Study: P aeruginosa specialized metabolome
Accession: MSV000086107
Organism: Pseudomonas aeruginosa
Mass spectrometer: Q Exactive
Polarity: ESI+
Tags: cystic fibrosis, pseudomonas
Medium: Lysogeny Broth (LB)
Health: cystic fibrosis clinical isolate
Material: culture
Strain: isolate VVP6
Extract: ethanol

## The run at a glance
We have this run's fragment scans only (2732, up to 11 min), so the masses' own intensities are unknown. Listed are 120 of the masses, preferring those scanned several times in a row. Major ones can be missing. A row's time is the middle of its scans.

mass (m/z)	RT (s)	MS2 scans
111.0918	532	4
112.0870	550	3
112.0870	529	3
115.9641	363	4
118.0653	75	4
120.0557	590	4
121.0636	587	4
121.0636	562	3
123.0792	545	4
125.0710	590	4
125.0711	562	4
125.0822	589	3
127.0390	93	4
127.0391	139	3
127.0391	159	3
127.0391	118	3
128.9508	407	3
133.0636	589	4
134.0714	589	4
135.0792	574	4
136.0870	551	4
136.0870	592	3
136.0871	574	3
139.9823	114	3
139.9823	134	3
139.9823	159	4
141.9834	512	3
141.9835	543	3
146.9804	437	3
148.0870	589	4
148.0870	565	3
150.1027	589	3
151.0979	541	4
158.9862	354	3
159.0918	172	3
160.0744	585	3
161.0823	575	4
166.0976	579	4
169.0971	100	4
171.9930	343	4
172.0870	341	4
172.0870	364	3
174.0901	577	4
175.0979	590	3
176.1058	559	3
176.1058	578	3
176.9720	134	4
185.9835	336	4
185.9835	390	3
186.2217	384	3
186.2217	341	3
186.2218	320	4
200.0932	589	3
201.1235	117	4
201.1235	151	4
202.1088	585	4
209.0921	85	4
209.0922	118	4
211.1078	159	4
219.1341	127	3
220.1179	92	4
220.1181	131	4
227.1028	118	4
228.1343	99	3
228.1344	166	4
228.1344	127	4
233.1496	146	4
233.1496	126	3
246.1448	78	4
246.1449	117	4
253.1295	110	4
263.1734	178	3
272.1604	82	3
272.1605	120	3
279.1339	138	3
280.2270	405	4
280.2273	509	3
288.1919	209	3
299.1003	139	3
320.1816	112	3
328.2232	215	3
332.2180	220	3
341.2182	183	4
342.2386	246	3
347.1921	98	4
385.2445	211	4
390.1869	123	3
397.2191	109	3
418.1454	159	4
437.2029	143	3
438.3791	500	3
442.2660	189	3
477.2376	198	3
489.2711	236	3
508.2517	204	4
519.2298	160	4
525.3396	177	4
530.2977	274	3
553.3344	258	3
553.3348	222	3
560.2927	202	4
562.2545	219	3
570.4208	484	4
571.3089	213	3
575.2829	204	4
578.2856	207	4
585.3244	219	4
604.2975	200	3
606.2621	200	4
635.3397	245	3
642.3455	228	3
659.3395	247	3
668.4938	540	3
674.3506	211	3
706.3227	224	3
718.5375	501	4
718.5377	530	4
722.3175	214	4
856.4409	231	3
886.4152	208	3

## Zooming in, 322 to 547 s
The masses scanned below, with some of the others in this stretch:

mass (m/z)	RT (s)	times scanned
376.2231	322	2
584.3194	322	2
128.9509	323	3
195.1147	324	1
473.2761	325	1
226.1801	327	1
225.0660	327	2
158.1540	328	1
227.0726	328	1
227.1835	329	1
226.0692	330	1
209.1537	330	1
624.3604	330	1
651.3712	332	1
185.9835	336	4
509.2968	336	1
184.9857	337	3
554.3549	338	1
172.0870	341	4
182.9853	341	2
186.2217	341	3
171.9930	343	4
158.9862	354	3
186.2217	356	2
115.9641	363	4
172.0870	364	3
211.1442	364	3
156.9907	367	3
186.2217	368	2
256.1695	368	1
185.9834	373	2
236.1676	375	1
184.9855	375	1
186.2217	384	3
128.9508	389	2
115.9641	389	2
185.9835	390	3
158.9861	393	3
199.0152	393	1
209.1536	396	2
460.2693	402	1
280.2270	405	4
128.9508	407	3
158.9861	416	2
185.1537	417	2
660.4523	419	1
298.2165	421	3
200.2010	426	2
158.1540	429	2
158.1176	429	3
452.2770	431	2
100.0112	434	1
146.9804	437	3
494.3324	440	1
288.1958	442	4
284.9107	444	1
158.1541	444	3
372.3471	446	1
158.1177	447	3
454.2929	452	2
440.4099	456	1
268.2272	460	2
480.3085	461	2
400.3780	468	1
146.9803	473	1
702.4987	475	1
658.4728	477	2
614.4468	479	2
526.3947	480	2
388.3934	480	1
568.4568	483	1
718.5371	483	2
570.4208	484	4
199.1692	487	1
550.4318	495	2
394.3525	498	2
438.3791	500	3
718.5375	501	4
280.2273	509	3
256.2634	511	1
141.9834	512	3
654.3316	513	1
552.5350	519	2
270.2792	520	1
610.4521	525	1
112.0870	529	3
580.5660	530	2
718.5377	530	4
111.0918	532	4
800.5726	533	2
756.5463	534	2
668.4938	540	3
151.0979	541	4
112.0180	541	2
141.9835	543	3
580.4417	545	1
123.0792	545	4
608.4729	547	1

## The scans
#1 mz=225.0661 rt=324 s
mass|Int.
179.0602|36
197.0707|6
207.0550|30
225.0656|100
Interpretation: [M+H]+ of C13H8N2O2, probably phenazine-1-carboxylic acid, O=C(O)c1cccc2nc3ccccc3nc12. Likely class: Diazanaphthalenes.
Structure candidates for C13H8N2O2 [M+H]+, most likely first:
  phenazine-1-carboxylic acid, O=C(O)c1cccc2nc3ccccc3nc12 (0.90)
  not listed (0.10)
Assigned peaks:
  179.0602 C12H7N2+ (CH2O2 lost)
  197.0707 C12H9N2O+ (CO lost)
  207.0550 C13H7N2O+ (H2O lost)
  225.0656 precursor

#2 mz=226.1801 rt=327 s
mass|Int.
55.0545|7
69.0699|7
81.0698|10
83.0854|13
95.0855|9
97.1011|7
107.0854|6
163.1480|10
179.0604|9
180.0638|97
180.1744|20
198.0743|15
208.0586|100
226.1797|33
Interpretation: Tentative composition C13H24NO2+.

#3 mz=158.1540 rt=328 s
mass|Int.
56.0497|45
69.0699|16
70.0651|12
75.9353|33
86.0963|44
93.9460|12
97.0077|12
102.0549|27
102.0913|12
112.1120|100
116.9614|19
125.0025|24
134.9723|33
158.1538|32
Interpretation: Ion C9H20NO+, likely [M+H]+ of C9H19NO; structure open.
Assigned peaks:
  56.0497 C3H6N+
  69.0699 C5H9+ (C4H11NO lost)
  70.0651 C4H8N+ (C5H12O lost)
  86.0963 C5H12N+ (C4H8O lost)
  102.0913 C5H12NO+ (C4H8 lost)
  112.1120 C7H14N+ (C2H6O lost)
  158.1538 precursor

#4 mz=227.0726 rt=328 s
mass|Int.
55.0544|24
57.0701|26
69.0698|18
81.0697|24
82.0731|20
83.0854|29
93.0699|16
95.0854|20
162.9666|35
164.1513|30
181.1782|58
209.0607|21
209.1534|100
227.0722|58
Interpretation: Tentative composition C13H9N2O2+. The selected precursor is its M+2 isotope peak.

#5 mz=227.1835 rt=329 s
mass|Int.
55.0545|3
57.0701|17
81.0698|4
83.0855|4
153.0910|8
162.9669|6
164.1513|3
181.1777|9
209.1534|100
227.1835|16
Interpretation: Tentative composition C13H24NO2+. The selected precursor is its M+1 isotope peak.

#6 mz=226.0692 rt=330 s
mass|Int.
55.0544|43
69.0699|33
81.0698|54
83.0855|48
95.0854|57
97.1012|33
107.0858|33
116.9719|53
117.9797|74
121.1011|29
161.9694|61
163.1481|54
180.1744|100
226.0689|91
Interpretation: The ion is C13H9N2O2+. The selected precursor is its M+1 isotope peak.

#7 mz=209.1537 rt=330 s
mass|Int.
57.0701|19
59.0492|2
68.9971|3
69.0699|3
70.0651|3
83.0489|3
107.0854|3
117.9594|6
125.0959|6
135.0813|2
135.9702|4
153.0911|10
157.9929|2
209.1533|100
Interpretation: Losses from the precursor: C4H8 to 153.0911. Fragments with one fitting formula: 153.0911 C9H13O2+, 125.0959 C8H13O+, 107.0854 C8H11+, 83.0489 C5H7O+, 69.0699 C5H9+, 59.0492 C3H7O+, 57.0701 C4H9+.

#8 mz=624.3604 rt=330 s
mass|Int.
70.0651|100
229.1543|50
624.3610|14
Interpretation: Fragments with one fitting formula: 70.0651 C4H8N+. Commonly read as 70.0651 (proline immonium), though other structures fit.

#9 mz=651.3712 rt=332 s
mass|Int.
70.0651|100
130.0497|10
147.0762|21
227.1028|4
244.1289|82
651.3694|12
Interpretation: Tentative composition C31H51N6O9+.
Assigned peaks:
  70.0651 C4H8N+
  130.0497 C5H8NO3+
  147.0762 C5H11N2O3+
  244.1289 C10H18N3O4+
  651.3694 precursor

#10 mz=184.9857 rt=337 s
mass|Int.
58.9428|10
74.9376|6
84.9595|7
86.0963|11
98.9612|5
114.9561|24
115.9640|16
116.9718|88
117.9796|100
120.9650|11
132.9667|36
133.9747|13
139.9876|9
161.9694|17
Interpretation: Likely inorganic or metal-containing ion.

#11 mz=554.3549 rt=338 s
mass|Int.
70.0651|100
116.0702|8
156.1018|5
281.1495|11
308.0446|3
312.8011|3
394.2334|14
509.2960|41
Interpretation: Losses from the precursor: C2H7N to 509.2960. Fragments with one fitting formula: 156.1018 C8H14NO2+, 116.0702 C5H10NO2+, 70.0651 C4H8N+. Commonly read as 70.0651 (proline immonium), though other structures fit.

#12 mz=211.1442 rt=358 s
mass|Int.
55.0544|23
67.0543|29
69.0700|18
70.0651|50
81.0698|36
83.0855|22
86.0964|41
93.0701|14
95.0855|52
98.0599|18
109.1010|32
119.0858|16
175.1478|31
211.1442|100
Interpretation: Tentative composition C11H19N2O2+.
Assigned peaks:
  55.0544 C4H7+
  67.0543 C5H7+
  69.0700 C5H9+
  70.0651 C4H8N+
  81.0698 C6H9+
  83.0855 C6H11+
  86.0964 C5H12N+
  93.0701 C7H9+
  95.0855 C7H11+
  98.0599 C5H8NO+
  109.1010 C8H13+
  119.0858 C9H11+ (C2H8N2O2 lost)
  211.1442 precursor

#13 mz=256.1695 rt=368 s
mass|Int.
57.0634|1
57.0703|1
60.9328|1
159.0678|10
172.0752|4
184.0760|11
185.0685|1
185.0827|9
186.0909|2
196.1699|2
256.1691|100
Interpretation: Fragments with one fitting formula: 172.0752 C11H10NO+, 57.0703 C4H9+.

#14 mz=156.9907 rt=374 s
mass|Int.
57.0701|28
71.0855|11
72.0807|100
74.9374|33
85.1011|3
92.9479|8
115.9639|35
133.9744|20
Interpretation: Likely inorganic or metal-containing ion. This scan alone may not settle the call.

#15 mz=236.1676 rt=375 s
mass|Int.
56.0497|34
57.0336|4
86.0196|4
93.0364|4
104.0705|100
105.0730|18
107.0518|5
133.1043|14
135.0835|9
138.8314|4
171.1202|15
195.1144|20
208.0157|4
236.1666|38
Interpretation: Tentative formulas, best first: C11H26NO2S+, score 0.59. Top candidate: [M+H]+ of C11H25NO2S. Assuming C11H26NO2S+: peaks explained: 171.1202 C10H19S+, 135.0835 C6H15OS+, 133.1043 C7H17S+, 107.0518 C4H11OS+, 104.0705 C4H10NO2+, 57.0336 C3H5O+, 56.0497 C3H6N+.

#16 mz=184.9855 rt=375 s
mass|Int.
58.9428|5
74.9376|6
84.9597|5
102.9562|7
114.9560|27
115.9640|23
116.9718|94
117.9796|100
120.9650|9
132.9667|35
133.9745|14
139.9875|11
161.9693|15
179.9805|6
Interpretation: Likely inorganic or metal-containing ion.

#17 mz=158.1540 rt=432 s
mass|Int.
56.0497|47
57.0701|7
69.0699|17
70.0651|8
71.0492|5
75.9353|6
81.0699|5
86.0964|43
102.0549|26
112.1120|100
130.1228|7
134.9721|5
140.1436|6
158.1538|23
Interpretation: Ion C9H20NO+, likely [M+H]+ of C9H19NO; structure open.
Assigned peaks:
  56.0497 C3H6N+
  57.0701 C4H9+
  69.0699 C5H9+ (C4H11NO lost)
  70.0651 C4H8N+ (C5H12O lost)
  71.0492 C4H7O+ (C5H13N lost)
  81.0699 C6H9+
  86.0964 C5H12N+ (C4H8O lost)
  112.1120 C7H14N+ (C2H6O lost)
  130.1228 C7H16NO+ (C2H4 lost)
  140.1436 C9H18N+ (H2O lost)
  158.1538 precursor

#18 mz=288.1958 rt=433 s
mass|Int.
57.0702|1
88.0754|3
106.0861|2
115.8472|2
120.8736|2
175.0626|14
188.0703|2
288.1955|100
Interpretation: The ion is C18H26NO2+. Likely class: Quinolines and derivatives.
Assigned peaks:
  57.0702 C4H9+
  88.0754 C4H10NO+
  106.0861 C4H12NO2+
  175.0626 C10H9NO2+•
  188.0703 C11H10NO2+
  288.1955 precursor

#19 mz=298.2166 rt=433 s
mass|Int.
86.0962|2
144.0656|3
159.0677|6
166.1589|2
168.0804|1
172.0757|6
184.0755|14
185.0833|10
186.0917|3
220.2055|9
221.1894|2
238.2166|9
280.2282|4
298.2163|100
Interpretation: Level 4: C20H27NO | [M+H]+.
Assigned peaks:
  86.0962 C5H12N+
  159.0677 C10H9NO+•
  166.1589 C11H20N+
  168.0804 C12H10N+
  172.0757 C11H10NO+
  184.0755 C12H10NO+
  185.0833 C12H11NO+•
  186.0917 C12H12NO+
  221.1894 C15H25O+ (C5H3N lost)
  298.2163 precursor

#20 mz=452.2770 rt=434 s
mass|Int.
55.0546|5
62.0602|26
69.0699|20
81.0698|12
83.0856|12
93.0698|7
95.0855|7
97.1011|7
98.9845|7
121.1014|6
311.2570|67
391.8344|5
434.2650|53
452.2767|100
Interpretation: LPE 16:1, C21H42NO7P, [M+H]+; lysophosphatidylethanolamine by its class-specific fragments.
Assigned peaks:
  55.0546 C4H7+
  62.0602 C2H8NO+
  69.0699 C5H9+
  81.0698 C6H9+
  83.0856 C6H11+
  93.0698 C7H9+
  95.0855 C7H11+
  97.1011 C7H13+
  98.9845 H4O4P+
  121.1014 C9H13+
  311.2570 C19H35O3+
  434.2650 C21H41NO6P+ (H2O lost)
  452.2767 precursor

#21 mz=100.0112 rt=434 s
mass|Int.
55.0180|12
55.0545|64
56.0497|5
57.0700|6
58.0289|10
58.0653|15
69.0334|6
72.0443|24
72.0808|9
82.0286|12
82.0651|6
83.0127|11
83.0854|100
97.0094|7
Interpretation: Unassigned.

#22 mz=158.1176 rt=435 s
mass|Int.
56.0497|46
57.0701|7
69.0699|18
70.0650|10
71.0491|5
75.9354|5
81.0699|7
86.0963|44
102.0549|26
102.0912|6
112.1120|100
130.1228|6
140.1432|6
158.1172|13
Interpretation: Ion C8H16NO2+, likely [M+H]+ of C8H15NO2; structure open. Likely class: Carboxylic acids and derivatives.
Assigned peaks:
  56.0497 C3H6N+
  57.0701 C4H9+
  69.0699 C5H9+ (C3H7NO2 lost)
  70.0650 C4H8N+ (C4H8O2 lost)
  71.0491 C4H7O+ (C4H9NO lost)
  81.0699 C6H9+ (C2H7NO2 lost)
  86.0963 C5H12N+ (C3H4O2 lost)
  102.0549 C4H8NO2+ (C4H8 lost)
  102.0912 C5H12NO+ (C3H4O lost)
  112.1120 C7H14N+ (CH2O2 lost)
  130.1228 C7H16NO+ (CO lost)
  158.1172 precursor

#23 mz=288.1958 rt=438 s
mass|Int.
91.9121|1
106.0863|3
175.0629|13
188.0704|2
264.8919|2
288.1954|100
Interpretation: The ion is C18H26NO2+. Likely class: Quinolines and derivatives.
Assigned peaks:
  106.0863 C4H12NO2+
  175.0629 C10H9NO2+•
  188.0704 C11H10NO2+
  288.1954 precursor

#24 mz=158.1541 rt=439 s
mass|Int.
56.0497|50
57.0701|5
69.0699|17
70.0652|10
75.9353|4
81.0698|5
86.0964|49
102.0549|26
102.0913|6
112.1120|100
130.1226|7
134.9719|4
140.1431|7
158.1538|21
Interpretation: Ion C9H20NO+, likely [M+H]+ of C9H19NO; structure open.
Assigned peaks:
  56.0497 C3H6N+
  57.0701 C4H9+
  69.0699 C5H9+ (C4H11NO lost)
  70.0652 C4H8N+ (C5H12O lost)
  81.0698 C6H9+
  86.0964 C5H12N+ (C4H8O lost)
  102.0913 C5H12NO+ (C4H8 lost)
  112.1120 C7H14N+ (C2H6O lost)
  130.1226 C7H16NO+ (C2H4 lost)
  140.1431 C9H18N+ (H2O lost)
  158.1538 precursor

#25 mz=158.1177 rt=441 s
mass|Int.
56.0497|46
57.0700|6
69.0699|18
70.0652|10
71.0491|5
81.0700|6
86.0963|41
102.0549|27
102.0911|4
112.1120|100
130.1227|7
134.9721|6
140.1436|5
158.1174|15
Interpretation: Ion C8H16NO2+, likely [M+H]+ of C8H15NO2; structure open. Likely class: Carboxylic acids and derivatives.
Assigned peaks:
  56.0497 C3H6N+
  57.0700 C4H9+
  69.0699 C5H9+ (C3H7NO2 lost)
  70.0652 C4H8N+ (C4H8O2 lost)
  71.0491 C4H7O+ (C4H9NO lost)
  81.0700 C6H9+ (C2H7NO2 lost)
  86.0963 C5H12N+ (C3H4O2 lost)
  102.0549 C4H8NO2+ (C4H8 lost)
  102.0911 C5H12NO+ (C3H4O lost)
  112.1120 C7H14N+ (CH2O2 lost)
  130.1227 C7H16NO+ (CO lost)
  158.1174 precursor

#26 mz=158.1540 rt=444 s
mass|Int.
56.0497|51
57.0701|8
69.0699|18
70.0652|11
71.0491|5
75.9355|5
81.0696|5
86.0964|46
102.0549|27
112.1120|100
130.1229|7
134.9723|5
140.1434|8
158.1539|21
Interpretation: Ion C9H20NO+, likely [M+H]+ of C9H19NO; structure open.
Assigned peaks:
  56.0497 C3H6N+
  57.0701 C4H9+
  69.0699 C5H9+ (C4H11NO lost)
  70.0652 C4H8N+ (C5H12O lost)
  71.0491 C4H7O+ (C5H13N lost)
  81.0696 C6H9+
  86.0964 C5H12N+ (C4H8O lost)
  112.1120 C7H14N+ (C2H6O lost)
  130.1229 C7H16NO+ (C2H4 lost)
  140.1434 C9H18N+ (H2O lost)
  158.1539 precursor

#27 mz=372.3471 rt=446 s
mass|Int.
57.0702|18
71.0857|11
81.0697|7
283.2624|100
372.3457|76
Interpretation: The ion is C22H46NO3+.
Assigned peaks:
  57.0702 C4H9+
  71.0857 C5H11+
  81.0697 C6H9+
  283.2624 C18H35O2+ (C4H11NO lost)
  372.3457 precursor

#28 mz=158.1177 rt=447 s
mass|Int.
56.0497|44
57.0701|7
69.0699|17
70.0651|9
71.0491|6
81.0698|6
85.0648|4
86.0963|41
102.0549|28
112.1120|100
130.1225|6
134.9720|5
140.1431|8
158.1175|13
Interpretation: Ion C8H16NO2+, likely [M+H]+ of C8H15NO2; structure open. Likely class: Carboxylic acids and derivatives.
Assigned peaks:
  56.0497 C3H6N+
  57.0701 C4H9+
  69.0699 C5H9+ (C3H7NO2 lost)
  70.0651 C4H8N+ (C4H8O2 lost)
  71.0491 C4H7O+ (C4H9NO lost)
  81.0698 C6H9+ (C2H7NO2 lost)
  86.0963 C5H12N+ (C3H4O2 lost)
  102.0549 C4H8NO2+ (C4H8 lost)
  112.1120 C7H14N+ (CH2O2 lost)
  130.1225 C7H16NO+ (CO lost)
  158.1175 precursor

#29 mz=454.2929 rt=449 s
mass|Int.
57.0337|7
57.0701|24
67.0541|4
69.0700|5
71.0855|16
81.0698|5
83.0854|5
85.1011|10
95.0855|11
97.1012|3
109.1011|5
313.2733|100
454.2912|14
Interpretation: Lipid: LPE 16:0 (C21H44NO7P, [M+H]+).
Assigned peaks:
  57.0337 C3H5O+
  57.0701 C4H9+
  69.0700 C5H9+
  71.0855 C5H11+
  81.0698 C6H9+
  83.0854 C6H11+
  85.1011 C6H13+
  95.0855 C7H11+
  109.1011 C8H13+
  313.2733 C19H37O3+
  454.2912 precursor

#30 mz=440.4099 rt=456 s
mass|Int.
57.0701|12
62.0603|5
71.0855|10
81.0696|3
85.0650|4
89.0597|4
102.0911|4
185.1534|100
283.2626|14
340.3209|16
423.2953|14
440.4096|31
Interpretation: Tentative composition C27H54NO3+.
Assigned peaks:
  57.0701 C4H9+
  62.0603 C2H8NO+
  71.0855 C5H11+
  185.1534 C11H21O2+
  283.2626 C18H35O2+
  340.3209 C21H42NO2+
  440.4096 precursor

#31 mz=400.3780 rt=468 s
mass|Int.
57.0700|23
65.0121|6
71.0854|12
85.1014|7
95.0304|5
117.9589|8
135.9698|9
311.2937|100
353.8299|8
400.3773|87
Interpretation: Ion C24H50NO3+, likely [M]+ of C24H50NO3; structure open.
Structure candidates for C24H50NO3 [M]+, most likely first:
  2-hydroxyethyl-dimethyl-(2-octadecanoyloxyethyl)azanium, CCCCCCCCCCCCCCCCCC(=O)OCC[N+](C)(C)CCO (0.49)
  not listed (0.51)
Assigned peaks:
  57.0700 C4H9+
  71.0854 C5H11+
  85.1014 C6H13+
  311.2937 C20H39O2+ (C4H11NO lost)
  400.3773 precursor

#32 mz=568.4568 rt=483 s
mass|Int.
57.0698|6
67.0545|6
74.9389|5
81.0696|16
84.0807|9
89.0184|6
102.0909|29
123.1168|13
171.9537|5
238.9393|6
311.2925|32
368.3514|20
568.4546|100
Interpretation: Ion C33H62NO6+, likely [M+H]+ of C33H61NO6; structure open. Likely class: Fatty Acyls.
Structure candidates for C33H61NO6 [M+H]+, most likely first:
  CCCCCCCCCCCCCCCCCC(=O)OCCN1C(C)(C)CC(OC(=O)CCC(=O)O)CC1(C)C (in silico) (0.22)
  not listed (0.78)
Assigned peaks:
  57.0698 C4H9+
  67.0545 C5H7+
  81.0696 C6H9+
  84.0807 C5H10N+
  102.0909 C5H12NO+
  123.1168 C9H15+
  368.3514 C23H46NO2+
  568.4546 precursor

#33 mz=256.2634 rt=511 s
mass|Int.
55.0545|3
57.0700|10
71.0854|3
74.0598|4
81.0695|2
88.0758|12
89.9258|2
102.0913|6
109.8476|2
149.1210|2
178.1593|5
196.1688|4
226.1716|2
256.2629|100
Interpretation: Ion C16H34NO+, likely [M+H]+ of C16H33NO; structure open.
Structure candidates for C16H33NO [M+H]+, most likely first:
  Palmitamide, CCCCCCCCCCCCCCCC(N)=O (0.33)
  4-Dodecylmorpholine, CCCCCCCCCCCCN1CCOCC1 (0.04)
  not listed (0.63)
Assigned peaks:
  55.0545 C4H7+
  57.0700 C4H9+
  71.0854 C5H11+
  74.0598 C3H8NO+
  81.0695 C6H9+
  88.0758 C4H10NO+
  102.0913 C5H12NO+
  256.2629 precursor

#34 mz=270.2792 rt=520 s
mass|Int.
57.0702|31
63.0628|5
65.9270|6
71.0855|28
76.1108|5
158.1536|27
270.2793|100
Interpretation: The ion is C17H36NO+. Possibly formed in the source.
Assigned peaks:
  57.0702 C4H9+
  71.0855 C5H11+
  158.1536 C9H20NO+
  270.2793 precursor

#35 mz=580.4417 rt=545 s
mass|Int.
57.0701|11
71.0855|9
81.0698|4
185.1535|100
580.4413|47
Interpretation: The ion is C30H62NO9+. Likely class: Glycerolipids.
Assigned peaks:
  57.0701 C4H9+
  71.0855 C5H11+
  185.1535 C11H21O2+
  580.4413 precursor

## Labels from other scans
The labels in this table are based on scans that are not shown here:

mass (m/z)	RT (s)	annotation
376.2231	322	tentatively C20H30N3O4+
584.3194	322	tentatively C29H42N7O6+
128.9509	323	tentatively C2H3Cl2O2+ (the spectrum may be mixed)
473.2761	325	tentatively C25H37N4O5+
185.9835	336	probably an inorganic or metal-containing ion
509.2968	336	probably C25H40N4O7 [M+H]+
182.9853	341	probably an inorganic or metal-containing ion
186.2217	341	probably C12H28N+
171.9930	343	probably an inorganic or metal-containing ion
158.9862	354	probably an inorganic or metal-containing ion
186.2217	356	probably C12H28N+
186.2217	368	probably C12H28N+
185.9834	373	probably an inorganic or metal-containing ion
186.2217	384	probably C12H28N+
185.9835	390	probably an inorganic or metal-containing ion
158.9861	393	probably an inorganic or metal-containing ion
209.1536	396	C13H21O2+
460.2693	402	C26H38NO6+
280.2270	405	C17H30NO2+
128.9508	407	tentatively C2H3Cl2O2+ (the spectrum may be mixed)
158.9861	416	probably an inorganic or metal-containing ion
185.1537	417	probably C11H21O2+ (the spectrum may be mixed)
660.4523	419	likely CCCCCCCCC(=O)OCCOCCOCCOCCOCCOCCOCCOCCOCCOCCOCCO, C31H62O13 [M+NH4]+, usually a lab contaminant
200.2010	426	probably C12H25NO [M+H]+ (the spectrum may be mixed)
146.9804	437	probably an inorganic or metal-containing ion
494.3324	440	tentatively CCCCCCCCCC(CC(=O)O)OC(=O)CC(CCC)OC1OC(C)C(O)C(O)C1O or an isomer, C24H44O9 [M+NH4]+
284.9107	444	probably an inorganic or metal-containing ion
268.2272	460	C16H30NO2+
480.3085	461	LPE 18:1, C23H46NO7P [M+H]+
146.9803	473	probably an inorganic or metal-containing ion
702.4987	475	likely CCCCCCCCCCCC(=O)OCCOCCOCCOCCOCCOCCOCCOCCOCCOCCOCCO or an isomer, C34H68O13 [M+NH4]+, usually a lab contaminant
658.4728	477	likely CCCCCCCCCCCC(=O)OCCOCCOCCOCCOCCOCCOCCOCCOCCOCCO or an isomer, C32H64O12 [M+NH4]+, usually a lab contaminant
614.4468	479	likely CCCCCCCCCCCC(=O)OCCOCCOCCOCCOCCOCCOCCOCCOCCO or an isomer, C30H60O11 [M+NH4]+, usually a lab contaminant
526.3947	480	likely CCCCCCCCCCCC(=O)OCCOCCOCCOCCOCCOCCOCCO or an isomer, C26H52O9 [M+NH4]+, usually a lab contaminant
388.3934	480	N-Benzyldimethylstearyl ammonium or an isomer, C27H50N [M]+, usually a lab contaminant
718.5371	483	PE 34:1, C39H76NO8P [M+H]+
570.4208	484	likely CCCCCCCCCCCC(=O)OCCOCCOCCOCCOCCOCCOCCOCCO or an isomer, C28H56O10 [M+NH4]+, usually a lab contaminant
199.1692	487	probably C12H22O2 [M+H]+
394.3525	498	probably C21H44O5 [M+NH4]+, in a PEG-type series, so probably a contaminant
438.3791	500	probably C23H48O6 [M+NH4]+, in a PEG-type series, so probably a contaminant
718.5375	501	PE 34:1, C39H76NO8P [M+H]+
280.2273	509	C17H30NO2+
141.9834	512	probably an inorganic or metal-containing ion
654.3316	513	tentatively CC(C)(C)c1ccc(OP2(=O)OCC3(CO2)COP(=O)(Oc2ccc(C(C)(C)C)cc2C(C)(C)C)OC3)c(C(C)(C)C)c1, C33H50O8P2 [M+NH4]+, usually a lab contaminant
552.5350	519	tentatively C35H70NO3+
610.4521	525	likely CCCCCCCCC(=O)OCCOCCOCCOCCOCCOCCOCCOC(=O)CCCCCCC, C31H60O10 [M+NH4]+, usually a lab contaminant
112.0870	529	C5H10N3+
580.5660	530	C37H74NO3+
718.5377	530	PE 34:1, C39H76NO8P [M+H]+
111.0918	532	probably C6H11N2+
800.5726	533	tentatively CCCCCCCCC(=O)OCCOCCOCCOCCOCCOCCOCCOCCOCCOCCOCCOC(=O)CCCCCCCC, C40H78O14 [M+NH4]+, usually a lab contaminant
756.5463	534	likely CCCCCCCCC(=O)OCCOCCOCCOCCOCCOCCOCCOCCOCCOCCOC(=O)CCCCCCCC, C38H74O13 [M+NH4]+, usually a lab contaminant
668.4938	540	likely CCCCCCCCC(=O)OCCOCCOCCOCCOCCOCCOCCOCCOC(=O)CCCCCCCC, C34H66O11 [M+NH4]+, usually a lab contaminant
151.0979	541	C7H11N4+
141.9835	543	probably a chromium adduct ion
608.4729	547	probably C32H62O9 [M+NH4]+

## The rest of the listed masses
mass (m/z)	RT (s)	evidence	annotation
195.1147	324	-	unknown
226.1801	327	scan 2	tentatively C13H24NO2+
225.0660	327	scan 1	likely phenazine-1-carboxylic acid, C13H8N2O2 [M+H]+
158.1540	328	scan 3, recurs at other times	probably C9H19NO [M+H]+ (perhaps background, or a peak's tail)
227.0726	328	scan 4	perhaps an isotope peak of C13H9N2O2+
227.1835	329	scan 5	perhaps an isotope peak of C13H24NO2+
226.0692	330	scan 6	perhaps an isotope peak of C13H9N2O2+
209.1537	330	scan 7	unknown
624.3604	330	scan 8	unknown
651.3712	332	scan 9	tentatively C31H51N6O9+
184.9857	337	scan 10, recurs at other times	probably an inorganic or metal-containing ion (perhaps background, or a peak's tail)
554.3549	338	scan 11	unknown
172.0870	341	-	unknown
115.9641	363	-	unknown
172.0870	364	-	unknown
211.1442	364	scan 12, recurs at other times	tentatively C11H19N2O2+ (perhaps background, or a peak's tail)
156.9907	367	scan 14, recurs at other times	probably an inorganic or metal-containing ion (perhaps background, or a peak's tail)
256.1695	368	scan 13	unknown
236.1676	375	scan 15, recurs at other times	unknown (perhaps background, or a peak's tail)
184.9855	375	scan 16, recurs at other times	probably an inorganic or metal-containing ion (perhaps background, or a peak's tail)
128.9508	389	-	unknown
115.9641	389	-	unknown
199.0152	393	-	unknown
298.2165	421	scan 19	probably C20H27NO [M+H]+
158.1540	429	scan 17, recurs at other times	probably C9H19NO [M+H]+ (perhaps background, or a peak's tail)
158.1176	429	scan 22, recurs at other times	probably C8H15NO2 [M+H]+ (perhaps background, or a peak's tail)
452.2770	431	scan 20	LPE 16:1, C21H42NO7P [M+H]+
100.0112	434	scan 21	unknown
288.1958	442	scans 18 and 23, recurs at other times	C18H26NO2+ (perhaps background, or a peak's tail)
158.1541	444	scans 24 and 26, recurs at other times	probably C9H19NO [M+H]+ (perhaps background, or a peak's tail)
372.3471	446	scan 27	C22H46NO3+
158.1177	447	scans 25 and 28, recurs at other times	probably C8H15NO2 [M+H]+ (perhaps background, or a peak's tail)
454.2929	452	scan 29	LPE 16:0, C21H44NO7P [M+H]+
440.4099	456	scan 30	tentatively C27H54NO3+
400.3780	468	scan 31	probably C24H50NO3 [M]+
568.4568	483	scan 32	probably C33H61NO6 [M+H]+
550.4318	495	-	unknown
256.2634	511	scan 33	probably C16H33NO [M+H]+
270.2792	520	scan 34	C17H36NO+
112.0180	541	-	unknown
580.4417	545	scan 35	C30H62NO9+, in a PEG-type series, so probably a contaminant
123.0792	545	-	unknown